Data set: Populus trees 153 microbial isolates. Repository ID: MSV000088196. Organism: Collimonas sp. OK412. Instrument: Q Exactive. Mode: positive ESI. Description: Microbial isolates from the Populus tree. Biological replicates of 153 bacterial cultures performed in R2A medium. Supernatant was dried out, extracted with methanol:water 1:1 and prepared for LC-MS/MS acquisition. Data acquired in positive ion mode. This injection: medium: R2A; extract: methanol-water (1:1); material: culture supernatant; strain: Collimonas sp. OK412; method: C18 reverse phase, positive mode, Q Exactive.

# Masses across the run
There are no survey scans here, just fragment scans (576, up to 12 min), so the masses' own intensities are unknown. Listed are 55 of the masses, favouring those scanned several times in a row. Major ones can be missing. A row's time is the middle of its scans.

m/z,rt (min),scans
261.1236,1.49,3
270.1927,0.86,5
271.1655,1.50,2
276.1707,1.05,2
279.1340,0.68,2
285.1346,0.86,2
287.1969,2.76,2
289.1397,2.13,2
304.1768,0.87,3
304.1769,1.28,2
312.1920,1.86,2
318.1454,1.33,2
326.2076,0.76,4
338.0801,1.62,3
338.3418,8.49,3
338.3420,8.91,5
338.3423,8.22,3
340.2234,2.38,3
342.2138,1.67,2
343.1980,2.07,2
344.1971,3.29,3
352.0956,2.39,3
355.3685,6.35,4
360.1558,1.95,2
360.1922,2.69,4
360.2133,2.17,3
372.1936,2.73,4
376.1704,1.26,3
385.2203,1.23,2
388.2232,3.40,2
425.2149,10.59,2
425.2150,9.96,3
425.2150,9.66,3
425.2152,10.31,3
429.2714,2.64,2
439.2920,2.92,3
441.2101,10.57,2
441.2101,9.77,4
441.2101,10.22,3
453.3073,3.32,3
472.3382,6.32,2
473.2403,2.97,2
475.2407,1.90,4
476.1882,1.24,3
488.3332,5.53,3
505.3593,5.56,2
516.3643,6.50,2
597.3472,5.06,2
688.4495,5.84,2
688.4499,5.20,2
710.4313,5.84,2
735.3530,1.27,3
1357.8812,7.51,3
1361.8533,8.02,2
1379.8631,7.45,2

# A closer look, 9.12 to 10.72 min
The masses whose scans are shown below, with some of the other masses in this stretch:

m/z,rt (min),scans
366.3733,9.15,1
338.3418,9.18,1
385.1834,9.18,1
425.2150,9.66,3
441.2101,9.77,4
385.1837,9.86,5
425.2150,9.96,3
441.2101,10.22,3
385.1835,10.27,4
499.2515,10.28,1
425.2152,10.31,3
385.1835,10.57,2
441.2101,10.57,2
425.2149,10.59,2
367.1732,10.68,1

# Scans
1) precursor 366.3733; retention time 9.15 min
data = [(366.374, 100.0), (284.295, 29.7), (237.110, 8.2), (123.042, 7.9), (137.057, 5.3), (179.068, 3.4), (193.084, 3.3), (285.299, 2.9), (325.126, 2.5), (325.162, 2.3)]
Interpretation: Likely formula C24H47NO ([M+H]+, ion C24H48NO+).
Possible structures for C24H47NO [M+H]+ (probability): N-cyclohexyloctadecanamide, CCCCCCCCCCCCCCCCCC(=O)NC1CCCCC1 0.35 | other 0.65
Peak formulas, by exact mass: 284.295: C18H38NO+ | 366.374: precursor

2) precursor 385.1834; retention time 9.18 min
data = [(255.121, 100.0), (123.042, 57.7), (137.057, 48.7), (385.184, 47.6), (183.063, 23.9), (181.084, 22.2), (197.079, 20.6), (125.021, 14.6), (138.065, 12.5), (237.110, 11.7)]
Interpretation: Tentative composition C17H30NaO8+.
Peak formulas, by exact mass: 123.042: C5H8NaO2+ | 125.021: C4H6NaO3+ | 137.057: C6H10NaO2+ | 181.084: C8H14NaO3+ | 183.063: C7H12NaO4+ | 197.079: C8H14NaO4+ | 237.110: C11H18NaO4+ | 255.121: C11H20NaO5+ | 385.184: precursor

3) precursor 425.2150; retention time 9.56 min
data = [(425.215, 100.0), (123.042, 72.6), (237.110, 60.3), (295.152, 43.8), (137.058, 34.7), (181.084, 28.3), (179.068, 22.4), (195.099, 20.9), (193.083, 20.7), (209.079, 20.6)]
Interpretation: Likely formula C20H34O8 ([M+Na]+, ion C20H34NaO8+).
Peak formulas, by exact mass: 123.042: C5H8NaO2+ | 137.058: C6H10NaO2+ | 179.068: C8H12NaO3+ | 181.084: C8H14NaO3+ | 193.083: C9H14NaO3+ | 195.099: C9H16NaO3+ | 209.079: C9H14NaO4+ | 237.110: C11H18NaO4+ | 295.152: C14H24NaO5+ | 425.215: precursor

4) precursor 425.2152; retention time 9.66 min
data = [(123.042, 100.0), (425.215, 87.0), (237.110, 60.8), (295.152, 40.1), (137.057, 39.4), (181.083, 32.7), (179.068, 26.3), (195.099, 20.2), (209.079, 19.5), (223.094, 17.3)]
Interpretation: Likely formula C20H34O8 ([M+Na]+, ion C20H34NaO8+).
Peak formulas, by exact mass: 123.042: C5H8NaO2+ | 137.057: C6H10NaO2+ | 179.068: C8H12NaO3+ | 181.083: C8H14NaO3+ | 195.099: C9H16NaO3+ | 209.079: C9H14NaO4+ | 223.094: C10H16NaO4+ | 237.110: C11H18NaO4+ | 295.152: C14H24NaO5+ | 425.215: precursor

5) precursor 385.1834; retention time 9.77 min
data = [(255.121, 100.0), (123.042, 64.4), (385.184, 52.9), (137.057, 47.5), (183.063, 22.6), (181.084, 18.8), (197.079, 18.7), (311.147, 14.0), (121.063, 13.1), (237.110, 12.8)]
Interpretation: Tentative composition C17H30NaO8+.
Peak formulas, by exact mass: 121.063: C6H10NaO+ | 123.042: C5H8NaO2+ | 137.057: C6H10NaO2+ | 181.084: C8H14NaO3+ | 183.063: C7H12NaO4+ | 197.079: C8H14NaO4+ | 237.110: C11H18NaO4+ | 255.121: C11H20NaO5+ | 311.147: C14H24NaO6+ | 385.184: precursor

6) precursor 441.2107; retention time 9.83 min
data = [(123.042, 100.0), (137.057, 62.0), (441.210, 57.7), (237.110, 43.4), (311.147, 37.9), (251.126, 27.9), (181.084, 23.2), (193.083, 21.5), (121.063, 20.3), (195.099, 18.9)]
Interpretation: Likely formula C20H34O9 ([M+Na]+, ion C20H34NaO9+).
Peak formulas, by exact mass: 121.063: C6H10NaO+ | 123.042: C5H8NaO2+ | 137.057: C6H10NaO2+ | 181.084: C8H14NaO3+ | 193.083: C9H14NaO3+ | 195.099: C9H16NaO3+ | 237.110: C11H18NaO4+ | 251.126: C12H20NaO4+ | 311.147: C14H24NaO6+ | 441.210: precursor

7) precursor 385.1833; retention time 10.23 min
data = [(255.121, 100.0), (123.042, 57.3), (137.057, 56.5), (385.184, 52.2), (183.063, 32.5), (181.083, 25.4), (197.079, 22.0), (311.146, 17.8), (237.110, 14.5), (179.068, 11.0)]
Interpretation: Tentative composition C17H30NaO8+.
Peak formulas, by exact mass: 123.042: C5H8NaO2+ | 137.057: C6H10NaO2+ | 179.068: C8H12NaO3+ | 181.083: C8H14NaO3+ | 183.063: C7H12NaO4+ | 197.079: C8H14NaO4+ | 237.110: C11H18NaO4+ | 255.121: C11H20NaO5+ | 311.146: C14H24NaO6+ | 385.184: precursor

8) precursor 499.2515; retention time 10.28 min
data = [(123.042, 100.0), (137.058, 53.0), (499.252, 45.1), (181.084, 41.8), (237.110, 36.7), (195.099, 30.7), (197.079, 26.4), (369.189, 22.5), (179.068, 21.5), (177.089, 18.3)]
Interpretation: Candidate ion formulas, none certain: C23H40NaO10+ 0.33.

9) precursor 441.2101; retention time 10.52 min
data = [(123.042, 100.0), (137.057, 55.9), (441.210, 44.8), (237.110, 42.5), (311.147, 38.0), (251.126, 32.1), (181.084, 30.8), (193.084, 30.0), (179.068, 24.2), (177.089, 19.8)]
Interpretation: Likely formula C20H34O9 ([M+Na]+, ion C20H34NaO9+).
Peak formulas, by exact mass: 123.042: C5H8NaO2+ | 137.057: C6H10NaO2+ | 177.089: C9H14NaO2+ | 179.068: C8H12NaO3+ | 181.084: C8H14NaO3+ | 193.084: C9H14NaO3+ | 237.110: C11H18NaO4+ | 251.126: C12H20NaO4+ | 311.147: C14H24NaO6+ | 441.210: precursor

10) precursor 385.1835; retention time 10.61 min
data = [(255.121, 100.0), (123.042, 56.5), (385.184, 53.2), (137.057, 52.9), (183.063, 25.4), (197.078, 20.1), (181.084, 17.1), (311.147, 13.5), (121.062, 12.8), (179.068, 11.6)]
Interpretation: Tentative composition C17H30NaO8+.
Peak formulas, by exact mass: 121.062: C6H10NaO+ | 123.042: C5H8NaO2+ | 137.057: C6H10NaO2+ | 179.068: C8H12NaO3+ | 181.084: C8H14NaO3+ | 183.063: C7H12NaO4+ | 197.078: C8H14NaO4+ | 255.121: C11H20NaO5+ | 311.147: C14H24NaO6+ | 385.184: precursor

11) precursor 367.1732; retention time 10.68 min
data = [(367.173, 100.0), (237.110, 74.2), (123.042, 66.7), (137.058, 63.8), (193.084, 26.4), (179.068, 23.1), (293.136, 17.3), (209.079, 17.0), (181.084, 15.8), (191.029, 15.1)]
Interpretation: Likely formula C17H28O7 ([M+Na]+, ion C17H28NaO7+).
Peak formulas, by exact mass: 123.042: C5H8NaO2+ | 137.058: C6H10NaO2+ | 179.068: C8H12NaO3+ | 181.084: C8H14NaO3+ | 193.084: C9H14NaO3+ | 209.079: C9H14NaO4+ | 237.110: C11H18NaO4+ | 293.136: C14H22NaO5+ | 367.173: precursor

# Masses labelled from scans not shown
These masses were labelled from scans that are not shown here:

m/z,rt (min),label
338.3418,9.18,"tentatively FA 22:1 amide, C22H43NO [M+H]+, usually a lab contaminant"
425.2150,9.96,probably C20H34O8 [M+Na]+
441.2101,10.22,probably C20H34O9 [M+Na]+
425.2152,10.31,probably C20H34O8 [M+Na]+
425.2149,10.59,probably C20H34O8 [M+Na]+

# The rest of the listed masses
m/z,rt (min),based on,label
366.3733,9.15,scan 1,probably C24H47NO [M+H]+
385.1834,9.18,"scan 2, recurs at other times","tentatively C17H30NaO8+ (perhaps background, or a peak's tail)"
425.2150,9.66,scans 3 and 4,probably C20H34O8 [M+Na]+
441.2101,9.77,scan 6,probably C20H34O9 [M+Na]+
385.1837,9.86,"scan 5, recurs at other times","tentatively C17H30NaO8+ (perhaps background, or a peak's tail)"
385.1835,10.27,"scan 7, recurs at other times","tentatively C17H30NaO8+ (perhaps background, or a peak's tail)"
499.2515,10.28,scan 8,unassigned
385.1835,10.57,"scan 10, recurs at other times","tentatively C17H30NaO8+ (perhaps background, or a peak's tail)"
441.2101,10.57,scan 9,probably C20H34O9 [M+Na]+
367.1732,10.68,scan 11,probably C17H28O7 [M+Na]+